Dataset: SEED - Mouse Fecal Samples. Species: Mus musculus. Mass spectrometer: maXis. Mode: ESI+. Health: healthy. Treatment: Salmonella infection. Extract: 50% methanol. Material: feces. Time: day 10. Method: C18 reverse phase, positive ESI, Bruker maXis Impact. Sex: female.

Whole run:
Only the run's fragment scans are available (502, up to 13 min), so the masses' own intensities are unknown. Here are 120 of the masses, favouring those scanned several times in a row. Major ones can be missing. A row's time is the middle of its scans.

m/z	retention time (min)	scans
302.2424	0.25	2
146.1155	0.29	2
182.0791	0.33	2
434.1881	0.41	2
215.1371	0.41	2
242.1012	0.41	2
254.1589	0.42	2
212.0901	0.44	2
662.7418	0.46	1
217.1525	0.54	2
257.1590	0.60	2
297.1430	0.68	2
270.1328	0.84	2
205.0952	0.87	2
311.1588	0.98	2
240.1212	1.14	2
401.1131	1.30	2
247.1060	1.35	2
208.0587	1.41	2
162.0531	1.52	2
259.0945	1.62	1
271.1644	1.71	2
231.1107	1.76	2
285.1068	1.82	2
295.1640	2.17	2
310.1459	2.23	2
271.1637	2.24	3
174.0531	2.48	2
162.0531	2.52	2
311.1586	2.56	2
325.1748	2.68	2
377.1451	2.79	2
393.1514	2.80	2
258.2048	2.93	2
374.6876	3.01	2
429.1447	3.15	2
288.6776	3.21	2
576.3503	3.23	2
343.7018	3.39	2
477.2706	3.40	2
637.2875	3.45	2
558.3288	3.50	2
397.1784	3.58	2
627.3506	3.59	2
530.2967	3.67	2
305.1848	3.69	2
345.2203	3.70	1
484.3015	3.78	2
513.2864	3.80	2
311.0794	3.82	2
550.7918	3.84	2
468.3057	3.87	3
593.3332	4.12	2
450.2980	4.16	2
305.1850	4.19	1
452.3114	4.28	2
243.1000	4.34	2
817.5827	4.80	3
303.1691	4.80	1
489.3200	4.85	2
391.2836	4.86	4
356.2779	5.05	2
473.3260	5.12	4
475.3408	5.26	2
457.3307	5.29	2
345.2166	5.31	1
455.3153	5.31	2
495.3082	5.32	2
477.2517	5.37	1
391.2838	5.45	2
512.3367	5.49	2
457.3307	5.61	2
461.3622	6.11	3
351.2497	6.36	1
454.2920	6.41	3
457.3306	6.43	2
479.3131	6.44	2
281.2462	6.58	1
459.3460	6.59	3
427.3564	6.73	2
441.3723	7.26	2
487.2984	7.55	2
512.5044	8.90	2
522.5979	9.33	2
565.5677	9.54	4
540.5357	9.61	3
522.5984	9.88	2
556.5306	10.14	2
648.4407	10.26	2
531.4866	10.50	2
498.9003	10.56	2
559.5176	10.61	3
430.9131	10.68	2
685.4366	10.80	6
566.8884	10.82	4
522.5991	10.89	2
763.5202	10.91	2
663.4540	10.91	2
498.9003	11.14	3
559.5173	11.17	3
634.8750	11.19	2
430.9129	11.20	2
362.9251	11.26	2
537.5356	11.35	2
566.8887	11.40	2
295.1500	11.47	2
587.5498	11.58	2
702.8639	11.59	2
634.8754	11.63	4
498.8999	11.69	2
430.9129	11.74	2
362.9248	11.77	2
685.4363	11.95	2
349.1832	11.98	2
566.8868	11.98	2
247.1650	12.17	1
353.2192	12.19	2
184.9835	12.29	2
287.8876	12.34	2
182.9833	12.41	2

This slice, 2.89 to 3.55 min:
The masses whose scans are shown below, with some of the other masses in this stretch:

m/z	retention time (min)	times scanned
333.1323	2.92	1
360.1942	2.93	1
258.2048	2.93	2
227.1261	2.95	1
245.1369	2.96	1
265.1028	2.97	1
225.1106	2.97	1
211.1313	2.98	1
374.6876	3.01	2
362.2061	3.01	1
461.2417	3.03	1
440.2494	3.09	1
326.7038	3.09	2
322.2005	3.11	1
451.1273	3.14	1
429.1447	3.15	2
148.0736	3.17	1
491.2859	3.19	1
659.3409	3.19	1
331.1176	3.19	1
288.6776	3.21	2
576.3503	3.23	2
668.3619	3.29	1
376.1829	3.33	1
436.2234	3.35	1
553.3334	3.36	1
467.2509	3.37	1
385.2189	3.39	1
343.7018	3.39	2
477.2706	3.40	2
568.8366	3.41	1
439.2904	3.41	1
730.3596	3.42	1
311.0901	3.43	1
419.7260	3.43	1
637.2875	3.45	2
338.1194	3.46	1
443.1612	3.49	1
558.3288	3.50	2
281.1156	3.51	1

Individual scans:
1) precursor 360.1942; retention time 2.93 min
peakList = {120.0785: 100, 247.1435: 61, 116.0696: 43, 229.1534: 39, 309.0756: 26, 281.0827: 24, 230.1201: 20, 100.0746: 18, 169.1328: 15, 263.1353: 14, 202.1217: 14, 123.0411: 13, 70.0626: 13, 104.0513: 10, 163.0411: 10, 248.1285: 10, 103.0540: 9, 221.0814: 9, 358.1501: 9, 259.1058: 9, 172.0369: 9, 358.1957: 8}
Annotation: Fragments with one fitting formula: 169.1328 C9H17N2O+, 116.0696 C5H10NO2+, 103.0540 C8H7+. Candidate ion formulas, none certain: C16H30N3O4S+, score 0.08. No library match.

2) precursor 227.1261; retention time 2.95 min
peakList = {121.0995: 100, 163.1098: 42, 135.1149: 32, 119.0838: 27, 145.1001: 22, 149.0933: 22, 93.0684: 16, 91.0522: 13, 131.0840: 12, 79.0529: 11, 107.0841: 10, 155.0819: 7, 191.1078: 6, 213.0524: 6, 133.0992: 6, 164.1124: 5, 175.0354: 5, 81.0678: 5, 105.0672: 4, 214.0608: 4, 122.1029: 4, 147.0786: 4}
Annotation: Ion C12H19O4+, likely [M+H]+ of C12H18O4; structure open.
Ranked candidates for C12H18O4 [M+H]+:
12-hydroxyjasmonic acid, O=C(O)CC1CCC(=O)C1CC=CCCO (16%)
5-[4-(5-oxooxolan-2-yl)butyl]oxolan-2-one, O=C1CCC(CCCCC2CCC(=O)O2)O1 (10%)
3-(2-oxo-1-oxaspiro[4.5]decan-4-yl)propanoic acid, O=C(O)CCC1CC(=O)OC12CCCCC2 (3%)
none of these (71%)
Assigned peaks:
79.0529 C6H7+
81.0678 C6H9+
91.0522 C7H7+
93.0684 C7H9+
107.0841 C8H11+
119.0838 C9H11+
121.0995 C9H13+
131.0840 C10H11+
133.0992 C10H13+ (loss of C2H6O4)
135.1149 C10H15+ (loss of C2H4O4)
145.1001 C11H13+
149.0933 C10H13O+ (loss of C2H6O3)
163.1098 C11H15O+ (loss of CH2O2 + H2O)

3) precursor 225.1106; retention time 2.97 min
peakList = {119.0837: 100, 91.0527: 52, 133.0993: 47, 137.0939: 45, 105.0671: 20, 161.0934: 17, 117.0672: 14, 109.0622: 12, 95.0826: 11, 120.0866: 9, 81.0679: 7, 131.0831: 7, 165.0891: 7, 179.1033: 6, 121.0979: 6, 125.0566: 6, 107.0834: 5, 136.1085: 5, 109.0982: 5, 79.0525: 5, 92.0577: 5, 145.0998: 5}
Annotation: The ion is C12H17O4+.
Assigned peaks:
79.0525 C6H7+
81.0679 C6H9+
91.0527 C7H7+
107.0834 C8H11+
119.0837 C9H11+
131.0831 C10H11+ (loss of C2H6O4)
133.0993 C10H13+ (loss of C2H4O4)
137.0939 C9H13O+ (loss of C3H4O3)
145.0998 C11H13+ (loss of CH4O4)
161.0934 C11H13O+ (loss of CH2O2 + H2O)
165.0891 C10H13O2+ (loss of C2H4O2)
179.1033 C11H15O2+ (loss of CH2O2)

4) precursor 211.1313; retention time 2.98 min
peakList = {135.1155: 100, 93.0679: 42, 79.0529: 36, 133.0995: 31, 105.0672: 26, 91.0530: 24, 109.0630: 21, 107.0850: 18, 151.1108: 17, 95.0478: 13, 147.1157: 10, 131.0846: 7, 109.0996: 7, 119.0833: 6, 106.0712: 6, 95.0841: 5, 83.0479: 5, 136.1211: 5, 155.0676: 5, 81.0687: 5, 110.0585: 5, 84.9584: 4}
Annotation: The ion is C12H19O3+.
Ranked candidates for C12H18O3 [M+H]+:
Jasmonic acid, CCC=CCC1C(=O)CCC1CC(=O)O (18%)
none of these (82%)
Assigned peaks:
79.0529 C6H7+
81.0687 C6H9+
83.0479 C5H7O+
91.0530 C7H7+
93.0679 C7H9+
95.0478 C6H7O+
95.0841 C7H11+
107.0850 C8H11+
109.0630 C7H9O+
109.0996 C8H13+
119.0833 C9H11+ (loss of C3H8O3)
131.0846 C10H11+
133.0995 C10H13+ (loss of C2H6O3)
135.1155 C10H15+ (loss of C2H4O3)
147.1157 C11H15+ (loss of CH2O2 + H2O)
151.1108 C10H15O+ (loss of C2H4O2)
155.0676 C8H11O3+ (loss of C4H8)

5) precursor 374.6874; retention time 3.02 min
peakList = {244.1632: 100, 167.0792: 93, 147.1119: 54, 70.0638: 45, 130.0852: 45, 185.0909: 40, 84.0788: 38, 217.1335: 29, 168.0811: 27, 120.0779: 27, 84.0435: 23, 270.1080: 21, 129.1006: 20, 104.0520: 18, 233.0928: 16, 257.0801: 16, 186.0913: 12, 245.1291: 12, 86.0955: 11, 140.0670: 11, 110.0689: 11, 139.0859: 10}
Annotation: Fragments with one fitting formula: 139.0859 C7H11N2O+, 86.0955 C5H12N+, 84.0788 C5H10N+, 84.0435 C4H6NO+, 70.0638 C4H8N+. Commonly read as 84.0788 (lysine or pipecolate immonium), 84.0435 (glutamate or glutamine fragment), 70.0638 (proline immonium), though other structures fit. No formula scored well. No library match.

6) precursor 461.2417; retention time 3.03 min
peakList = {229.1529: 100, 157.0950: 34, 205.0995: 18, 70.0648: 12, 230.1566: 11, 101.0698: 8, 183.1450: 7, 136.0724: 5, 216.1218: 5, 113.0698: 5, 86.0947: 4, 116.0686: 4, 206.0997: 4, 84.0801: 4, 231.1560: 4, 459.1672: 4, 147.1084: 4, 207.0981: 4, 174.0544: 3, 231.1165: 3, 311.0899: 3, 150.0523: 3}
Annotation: Ion C20H37N4O6S+, likely [M+H]+ of C20H36N4O6S; structure open.
Ranked candidates for C20H36N4O6S [M+H]+:
CCC(C)C(NC(=O)C1CCCN1C(=O)C(CCSC)NC(=O)C(N)C(C)O)C(=O)O (in silico) (11%)
CSCCC(NC(=O)C(N)C(C)O)C(=O)N1CCCC1C(=O)NC(CC(C)C)C(=O)O (in silico) (5%)
none of these (84%)
Assigned peaks:
70.0648 C4H8N+
101.0698 C4H9N2O+
113.0698 C5H9N2O+
157.0950 C7H13N2O2+
216.1218 C10H18NO4+
229.1529 C11H21N2O3+

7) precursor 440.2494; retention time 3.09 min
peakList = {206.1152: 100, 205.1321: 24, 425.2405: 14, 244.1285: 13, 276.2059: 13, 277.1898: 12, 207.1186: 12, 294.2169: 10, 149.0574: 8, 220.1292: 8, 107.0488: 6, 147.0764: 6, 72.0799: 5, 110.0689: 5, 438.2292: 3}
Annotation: Ion C25H34N3O4+, likely [M+H]+ of C25H33N3O4; structure open.
Ranked candidates for C25H33N3O4 [M+H]+:
O=C(C=Cc1ccc(O)cc1)NCCCCNCCCNC(=O)CCc1ccc(O)cc1 (in silico) (16%)
none of these (84%)
Assigned peaks:
72.0799 C4H10N+
107.0488 C7H7O+
110.0689 C5H8N3+
149.0574 C9H9O2+
205.1321 C12H17N2O+
206.1152 C12H16NO2+
220.1292 C13H18NO2+

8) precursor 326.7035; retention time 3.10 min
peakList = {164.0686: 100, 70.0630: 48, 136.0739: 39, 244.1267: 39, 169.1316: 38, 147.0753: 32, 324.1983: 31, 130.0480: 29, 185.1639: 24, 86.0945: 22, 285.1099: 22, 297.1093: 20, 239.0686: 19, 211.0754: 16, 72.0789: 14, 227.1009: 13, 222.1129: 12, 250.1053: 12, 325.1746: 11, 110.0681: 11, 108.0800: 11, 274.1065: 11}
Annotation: Fragments with one fitting formula: 108.0800 C7H10N+, 86.0945 C5H12N+, 72.0789 C4H10N+, 70.0630 C4H8N+. Commonly read as 86.0945 (leucine or isoleucine immonium), 70.0630 (proline immonium), though other structures fit. No formula scored well. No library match.

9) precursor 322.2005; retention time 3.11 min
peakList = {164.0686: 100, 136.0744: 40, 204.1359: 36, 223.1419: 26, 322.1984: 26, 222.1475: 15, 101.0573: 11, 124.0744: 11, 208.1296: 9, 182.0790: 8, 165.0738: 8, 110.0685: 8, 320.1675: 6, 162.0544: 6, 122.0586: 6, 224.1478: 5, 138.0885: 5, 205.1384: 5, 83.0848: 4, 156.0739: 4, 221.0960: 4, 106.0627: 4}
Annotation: The ion is C18H28NO4+.
Assigned peaks:
101.0573 C5H9O2+
122.0586 C7H8NO+
124.0744 C7H10NO+
136.0744 C8H10NO+
138.0885 C8H12NO+
162.0544 C9H8NO2+
164.0686 C9H10NO2+
182.0790 C9H12NO3+
204.1359 C13H18NO+
208.1296 C12H18NO2+
222.1475 C13H20NO2+
322.1984 C18H28NO4+ precursor

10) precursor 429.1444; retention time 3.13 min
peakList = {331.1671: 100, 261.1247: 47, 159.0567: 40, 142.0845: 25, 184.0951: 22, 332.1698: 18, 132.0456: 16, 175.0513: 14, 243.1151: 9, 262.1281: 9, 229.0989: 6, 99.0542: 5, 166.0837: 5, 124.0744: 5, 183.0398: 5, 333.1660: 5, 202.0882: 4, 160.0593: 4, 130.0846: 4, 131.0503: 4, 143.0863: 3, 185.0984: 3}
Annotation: Ion C15H30N2O8PS+, likely [M+H]+ of C15H29N2O8PS; structure open. Likely class: Carboxylic acids and derivatives.
Ranked candidates for C15H29N2O8PS [M+H]+:
butanoyl-4'-phosphopantetheine, CCCC(=O)SCCNC(=O)CCNC(=O)C(O)C(C)(C)COP(=O)(O)O (47%)
none of these (53%)
Assigned peaks:
99.0542 C4H7N2O+
124.0744 C7H10NO+
132.0456 C5H10NOS+
142.0845 C7H12NO2+
166.0837 C9H12NO2+
183.0398 C5H12O5P+
184.0951 C9H14NO3+
202.0882 C9H16NO2S+
261.1247 C11H21N2O3S+
331.1671 C15H27N2O4S+ (loss of H3PO4)

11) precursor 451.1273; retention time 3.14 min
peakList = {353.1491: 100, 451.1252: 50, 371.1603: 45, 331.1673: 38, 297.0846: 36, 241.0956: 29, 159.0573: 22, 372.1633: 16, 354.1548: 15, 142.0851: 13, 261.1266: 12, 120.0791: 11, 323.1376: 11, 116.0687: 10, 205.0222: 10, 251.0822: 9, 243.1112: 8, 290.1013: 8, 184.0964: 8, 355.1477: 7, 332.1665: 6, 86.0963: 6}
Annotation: Elutes with scan 10, and the two masses fit one molecule, C15H29N2O8PS, as [M+H]+ there and [M+Na]+ here. That would make the ion C15H29N2NaO8PS+.
Ranked candidates for C15H29N2O8PS [M+Na]+:
butanoyl-4'-phosphopantetheine, CCCC(=O)SCCNC(=O)CCNC(=O)C(O)C(C)(C)COP(=O)(O)O (41%)
CC(C)C(=O)SCCNC(=O)CCNC(=O)C(O)C(C)(C)COP(=O)(O)O (in silico) (4%)
none of these (55%)
Assigned peaks:
86.0963 C5H12N+
116.0687 C5H10NO2+
120.0791 C8H10N+
142.0851 C7H12NO2+
159.0573 C6H11N2OS+
353.1491 C15H26N2NaO4S+ (loss of H3PO4)
371.1603 C15H28N2NaO5S+ (loss of HPO3)
451.1252 C15H29N2NaO8PS+ precursor

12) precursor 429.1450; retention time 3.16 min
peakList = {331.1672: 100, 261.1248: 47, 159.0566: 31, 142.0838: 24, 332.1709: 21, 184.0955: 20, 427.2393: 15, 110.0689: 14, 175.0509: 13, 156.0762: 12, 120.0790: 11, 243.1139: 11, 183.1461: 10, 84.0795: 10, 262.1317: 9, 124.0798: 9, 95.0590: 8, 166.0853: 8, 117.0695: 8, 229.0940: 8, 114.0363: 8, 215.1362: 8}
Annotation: Ion C15H30N2O8PS+, likely [M+H]+ of C15H29N2O8PS; structure open. Likely class: Carboxylic acids and derivatives.
Ranked candidates for C15H29N2O8PS [M+H]+:
butanoyl-4'-phosphopantetheine, CCCC(=O)SCCNC(=O)CCNC(=O)C(O)C(C)(C)COP(=O)(O)O (47%)
none of these (53%)
Assigned peaks:
84.0795 C5H10N+
95.0590 C5H7N2+
114.0363 C5H8NS+
117.0695 C9H9+
120.0790 C8H10N+
142.0838 C7H12NO2+
156.0762 C4H15NO3P+
166.0853 C9H12NO2+
183.1461 C10H19N2O+
184.0955 C9H14NO3+
215.1362 C10H19N2O3+
261.1248 C11H21N2O3S+
331.1672 C15H27N2O4S+ (loss of H3PO4)

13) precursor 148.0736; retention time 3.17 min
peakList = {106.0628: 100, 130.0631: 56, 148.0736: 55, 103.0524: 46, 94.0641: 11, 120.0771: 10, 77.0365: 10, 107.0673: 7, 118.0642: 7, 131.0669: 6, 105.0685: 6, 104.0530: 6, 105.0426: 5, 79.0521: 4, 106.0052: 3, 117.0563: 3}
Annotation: [M+H]+ of C9H9NO, probably O=C1CCc2ccccc2N1.
Ranked candidates for C9H9NO [M+H]+:
O=C1CCc2ccccc2N1 (73%)
1,4-dihydroquinolin-3-ol, OC1=CNc2ccccc2C1 (5%)
none of these (22%)
Assigned peaks:
77.0365 C6H5+ phenyl
94.0641 C6H8N+ (loss of C3H2O)
103.0524 C8H7+ (loss of CH3NO)
105.0685 C8H9+ (loss of HNCO)
106.0628 C7H8N+ (loss of C2H2O)
118.0642 C8H8N+ (loss of CH2O)
130.0631 C9H8N+ (loss of H2O)
148.0736 C9H10NO+ precursor

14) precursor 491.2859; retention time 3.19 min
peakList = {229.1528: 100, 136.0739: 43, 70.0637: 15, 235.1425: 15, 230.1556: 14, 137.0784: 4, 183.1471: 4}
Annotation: The ion is C25H39N4O6+. Likely class: Carboxylic acids and derivatives.
Assigned peaks:
70.0637 C4H8N+
136.0739 C8H10NO+
183.1471 C10H19N2O+
229.1528 C11H21N2O3+
235.1425 C13H19N2O2+

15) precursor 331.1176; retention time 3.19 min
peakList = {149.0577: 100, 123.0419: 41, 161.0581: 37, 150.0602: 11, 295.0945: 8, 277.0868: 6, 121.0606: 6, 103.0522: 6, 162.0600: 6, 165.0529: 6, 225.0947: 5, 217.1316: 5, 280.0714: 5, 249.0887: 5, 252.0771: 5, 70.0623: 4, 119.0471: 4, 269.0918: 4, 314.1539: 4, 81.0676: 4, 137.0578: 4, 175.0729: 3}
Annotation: Ion C18H19O6+, likely [M+H]+ of C18H18O6; structure open. Likely class: Furanoid lignans.
Ranked candidates for C18H18O6 [M+H]+:
3,4-bis[(3,4-dihydroxyphenyl)methyl]oxolan-2-one, O=C1OCC(Cc2ccc(O)c(O)c2)C1Cc1ccc(O)c(O)c1 (13%)
O=C1OCC(Cc2cc(O)cc(O)c2)C1Cc1cc(O)cc(O)c1 (in silico) (6%)
none of these (81%)
Assigned peaks:
103.0522 C8H7+
119.0471 C8H7O+
123.0419 C7H7O2+
149.0577 C9H9O2+
161.0581 C10H9O2+
165.0529 C9H9O3+
249.0887 C17H13O2+
295.0945 C18H15O4+ (loss of 2 H2O)

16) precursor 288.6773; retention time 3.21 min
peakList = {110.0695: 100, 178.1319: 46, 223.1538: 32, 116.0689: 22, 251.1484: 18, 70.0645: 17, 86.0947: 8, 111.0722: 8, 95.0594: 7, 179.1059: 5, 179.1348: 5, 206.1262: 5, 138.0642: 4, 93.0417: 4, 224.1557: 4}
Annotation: Fragments with one fitting formula: 86.0947 C5H12N+, 70.0645 C4H8N+. Commonly read as 70.0645 (proline immonium), though other structures fit. No formula scored well. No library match.

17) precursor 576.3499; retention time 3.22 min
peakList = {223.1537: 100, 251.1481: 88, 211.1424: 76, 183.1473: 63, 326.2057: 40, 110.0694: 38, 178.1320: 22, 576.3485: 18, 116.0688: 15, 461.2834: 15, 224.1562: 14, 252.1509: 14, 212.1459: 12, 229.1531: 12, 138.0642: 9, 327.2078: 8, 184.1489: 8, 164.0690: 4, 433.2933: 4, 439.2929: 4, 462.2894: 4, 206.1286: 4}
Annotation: Ion C28H46N7O6+, likely [M+H]+ of C28H45N7O6; structure open. Likely class: Polypeptides.
Assigned peaks:
110.0694 C5H8N3+
116.0688 C5H10NO2+
138.0642 C6H8N3O+
164.0690 C9H10NO2+
178.1320 C10H16N3+
183.1473 C10H19N2O+
211.1424 C11H19N2O2+
223.1537 C11H19N4O+
229.1531 C11H21N2O3+
576.3485 C28H46N7O6+ precursor

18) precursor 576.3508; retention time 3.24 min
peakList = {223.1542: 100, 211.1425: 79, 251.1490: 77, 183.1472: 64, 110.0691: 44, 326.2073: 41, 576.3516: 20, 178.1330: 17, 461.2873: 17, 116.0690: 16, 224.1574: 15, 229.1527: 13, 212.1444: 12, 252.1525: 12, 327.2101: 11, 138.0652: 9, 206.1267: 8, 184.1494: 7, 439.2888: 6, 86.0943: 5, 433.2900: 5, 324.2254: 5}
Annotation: Ion C28H46N7O6+, likely [M+H]+ of C28H45N7O6; structure open. Likely class: Polypeptides.
Assigned peaks:
86.0943 C5H12N+
110.0691 C5H8N3+
116.0690 C5H10NO2+
138.0652 C6H8N3O+
178.1330 C10H16N3+
183.1472 C10H19N2O+
206.1267 C11H16N3O+
211.1425 C11H19N2O2+
223.1542 C11H19N4O+
229.1527 C11H21N2O3+
324.2254 C17H30N3O3+

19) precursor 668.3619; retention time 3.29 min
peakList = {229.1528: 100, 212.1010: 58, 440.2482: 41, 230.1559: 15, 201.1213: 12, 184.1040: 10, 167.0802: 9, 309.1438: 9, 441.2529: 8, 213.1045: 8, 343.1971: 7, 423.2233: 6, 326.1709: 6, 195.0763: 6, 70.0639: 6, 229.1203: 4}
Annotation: Ion C30H50N7O10+, likely [M+H]+ of C30H49N7O10; structure open. Likely class: Peptidomimetics.
Assigned peaks:
70.0639 C4H8N+
167.0802 C8H11N2O2+
201.1213 C9H17N2O3+
212.1010 C9H14N3O3+
229.1203 C15H17O2+
229.1528 C11H21N2O3+
343.1971 C20H27N2O3+

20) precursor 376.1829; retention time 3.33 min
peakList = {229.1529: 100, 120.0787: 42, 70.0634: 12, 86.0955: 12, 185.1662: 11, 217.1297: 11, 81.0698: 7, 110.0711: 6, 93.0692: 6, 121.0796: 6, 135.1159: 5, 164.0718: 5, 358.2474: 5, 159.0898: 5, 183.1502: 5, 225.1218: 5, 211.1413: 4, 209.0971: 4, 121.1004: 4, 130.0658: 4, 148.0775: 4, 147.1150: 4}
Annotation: Fragments with one fitting formula: 135.1159 C10H15+, 93.0692 C7H9+, 86.0955 C5H12N+, 81.0698 C6H9+, 70.0634 C4H8N+. No formula scored well. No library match.

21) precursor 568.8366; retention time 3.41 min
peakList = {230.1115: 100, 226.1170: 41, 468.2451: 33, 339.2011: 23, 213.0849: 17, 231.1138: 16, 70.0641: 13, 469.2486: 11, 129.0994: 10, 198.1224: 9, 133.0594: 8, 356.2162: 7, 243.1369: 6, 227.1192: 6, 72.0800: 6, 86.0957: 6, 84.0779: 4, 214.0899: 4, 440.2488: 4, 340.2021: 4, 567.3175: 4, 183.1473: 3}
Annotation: Fragments with one fitting formula: 86.0957 C5H12N+, 72.0800 C4H10N+, 70.0641 C4H8N+. No formula scored well. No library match.

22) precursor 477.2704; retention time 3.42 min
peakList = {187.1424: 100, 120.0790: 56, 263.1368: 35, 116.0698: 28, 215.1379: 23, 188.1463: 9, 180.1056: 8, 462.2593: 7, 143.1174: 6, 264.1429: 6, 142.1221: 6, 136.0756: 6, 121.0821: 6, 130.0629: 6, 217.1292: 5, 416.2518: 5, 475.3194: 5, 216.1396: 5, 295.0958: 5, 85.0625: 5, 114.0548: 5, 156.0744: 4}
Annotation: Ion C24H37N4O6+, likely [M+H]+ of C24H36N4O6; structure open. Likely class: Polypeptides.
Ranked candidates for C24H36N4O6 [M+H]+:
CCC(C)C(NC(=O)C(N)C(C)O)C(=O)NC(Cc1ccccc1)C(=O)N1CCCC1C(=O)O (in silico) (13%)
CC(C)CC(NC(=O)C(N)C(C)O)C(=O)NC(Cc1ccccc1)C(=O)N1CCCC1C(=O)O (in silico) (8%)
none of these (79%)
Assigned peaks:
114.0548 C5H8NO2+
116.0698 C5H10NO2+
120.0790 C8H10N+
130.0629 C9H8N+
136.0756 C8H10NO+
142.1221 C8H16NO+
143.1174 C7H15N2O+
156.0744 C6H10N3O2+
187.1424 C9H19N2O2+
215.1379 C10H19N2O3+
263.1368 C14H19N2O3+
416.2518 C23H34N3O4+ (loss of CH3NO2)

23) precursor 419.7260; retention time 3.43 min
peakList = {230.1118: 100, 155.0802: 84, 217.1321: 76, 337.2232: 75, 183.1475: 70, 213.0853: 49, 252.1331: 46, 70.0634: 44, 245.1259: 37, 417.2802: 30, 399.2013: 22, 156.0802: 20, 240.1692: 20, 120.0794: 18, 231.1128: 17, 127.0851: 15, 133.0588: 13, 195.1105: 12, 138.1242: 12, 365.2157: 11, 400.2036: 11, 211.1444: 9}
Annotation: Fragments with one fitting formula: 156.0802 C11H10N+, 120.0794 C8H10N+, 70.0634 C4H8N+. Commonly read as 120.0794 (phenylalanine immonium), 70.0634 (proline immonium), though other structures fit. No formula scored well. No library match.

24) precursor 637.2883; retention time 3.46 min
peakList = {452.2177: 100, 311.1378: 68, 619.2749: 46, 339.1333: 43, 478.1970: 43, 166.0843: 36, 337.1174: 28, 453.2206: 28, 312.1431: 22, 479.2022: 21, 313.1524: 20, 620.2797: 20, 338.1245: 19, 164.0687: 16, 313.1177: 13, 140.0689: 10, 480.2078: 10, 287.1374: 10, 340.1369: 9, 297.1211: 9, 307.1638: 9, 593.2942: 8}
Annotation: Ion C33H41N4O9+, likely [M+H]+ of C33H40N4O9; structure open.
Ranked candidates for C33H40N4O9 [M+H]+:
CC1=C(CCC(=O)O)C(=Cc2[nH]c(CC3NC(=O)C(C(O)CO)=C3C)c(C)c2CCC(=O)O)N=C1C=C1NC(=O)C(C)=C1CCO (in silico) (6%)
Cc1c(C=O)[nH]c(Cc2[nH]c3c(c2C)C(=O)C(C(=O)O)C3c2[nH]c(CC3NC(=O)C(CO)C3C)c(C)c2CCC(=O)O)c1CCO (in silico) (4%)
none of these (90%)
Assigned peaks:
140.0689 C7H10NO2+
164.0687 C9H10NO2+
166.0843 C9H12NO2+
287.1374 C16H19N2O3+
297.1211 C17H17N2O3+
313.1524 C18H21N2O3+
338.1245 C22H16N3O+
452.2177 C30H30NO3+
478.1970 C31H28NO4+
593.2942 C32H41N4O7+ (loss of CO2)
619.2749 C33H39N4O8+ (loss of H2O)

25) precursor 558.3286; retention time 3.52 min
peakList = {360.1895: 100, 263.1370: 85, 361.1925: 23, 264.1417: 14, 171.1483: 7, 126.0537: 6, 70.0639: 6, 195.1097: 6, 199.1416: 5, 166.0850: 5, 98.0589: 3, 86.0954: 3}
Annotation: Likely CC(C)C(N)C(=O)NC(C(=O)N1CCCC1C(=O)N1CCCC1C(=O)NC(Cc1ccccc1)C(=O)O)C(C)C or a close isomer (C29H43N5O6, [M+H]+). Likely class: Polypeptides.
Assigned peaks:
70.0639 C4H8N+
126.0537 C6H8NO2+
166.0850 C9H12NO2+
171.1483 C9H19N2O+
195.1097 C10H15N2O2+
199.1416 C10H19N2O2+
263.1370 C14H19N2O3+
360.1895 C19H26N3O4+

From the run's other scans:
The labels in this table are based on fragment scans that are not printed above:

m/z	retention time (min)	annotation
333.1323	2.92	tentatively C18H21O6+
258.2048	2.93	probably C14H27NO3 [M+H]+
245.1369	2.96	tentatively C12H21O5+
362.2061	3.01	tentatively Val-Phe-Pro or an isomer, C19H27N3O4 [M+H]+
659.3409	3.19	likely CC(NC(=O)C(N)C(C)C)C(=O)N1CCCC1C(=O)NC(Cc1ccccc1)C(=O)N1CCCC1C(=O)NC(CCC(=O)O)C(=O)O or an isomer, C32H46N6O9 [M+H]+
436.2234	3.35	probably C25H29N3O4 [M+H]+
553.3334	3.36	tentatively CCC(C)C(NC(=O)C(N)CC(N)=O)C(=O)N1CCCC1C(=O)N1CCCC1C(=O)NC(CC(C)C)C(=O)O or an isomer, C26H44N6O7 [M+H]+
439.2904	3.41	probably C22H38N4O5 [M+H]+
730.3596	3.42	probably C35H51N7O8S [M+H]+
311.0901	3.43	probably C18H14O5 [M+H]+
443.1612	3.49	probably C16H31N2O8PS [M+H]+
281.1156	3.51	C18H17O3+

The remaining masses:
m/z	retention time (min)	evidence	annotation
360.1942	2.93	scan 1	unlabelled
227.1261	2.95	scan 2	probably C12H18O4 [M+H]+
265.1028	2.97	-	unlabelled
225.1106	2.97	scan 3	C12H17O4+
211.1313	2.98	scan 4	C12H19O3+
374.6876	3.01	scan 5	unlabelled
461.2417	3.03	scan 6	probably C20H36N4O6S [M+H]+
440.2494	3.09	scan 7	probably C25H33N3O4 [M+H]+
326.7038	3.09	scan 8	unlabelled
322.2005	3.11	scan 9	C18H28NO4+
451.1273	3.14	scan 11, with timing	probably [M+Na]+ of the molecule that gives 429.1447 (C15H29N2O8PS)
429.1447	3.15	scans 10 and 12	probably C15H29N2O8PS [M+H]+
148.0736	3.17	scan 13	likely O=C1CCc2ccccc2N1, C9H9NO [M+H]+
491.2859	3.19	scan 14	C25H39N4O6+
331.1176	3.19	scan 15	probably C18H18O6 [M+H]+
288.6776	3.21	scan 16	unlabelled
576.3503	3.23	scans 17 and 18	probably C28H45N7O6 [M+H]+
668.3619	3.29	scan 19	probably C30H49N7O10 [M+H]+
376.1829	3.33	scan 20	unlabelled
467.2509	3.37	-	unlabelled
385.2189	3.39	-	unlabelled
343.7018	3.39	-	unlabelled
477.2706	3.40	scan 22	probably C24H36N4O6 [M+H]+
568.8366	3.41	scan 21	unlabelled
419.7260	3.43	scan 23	unlabelled
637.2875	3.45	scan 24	probably C33H40N4O9 [M+H]+
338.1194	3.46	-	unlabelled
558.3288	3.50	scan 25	likely CC(C)C(N)C(=O)NC(C(=O)N1CCCC1C(=O)N1CCCC1C(=O)NC(Cc1ccccc1)C(=O)O)C(C)C or an isomer, C29H43N5O6 [M+H]+

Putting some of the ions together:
- At 3.15 min, 2 masses probably come from one molecule, C15H29N2O8PS: 429.1447 [M+H]+ and 451.1273 [M+Na]+.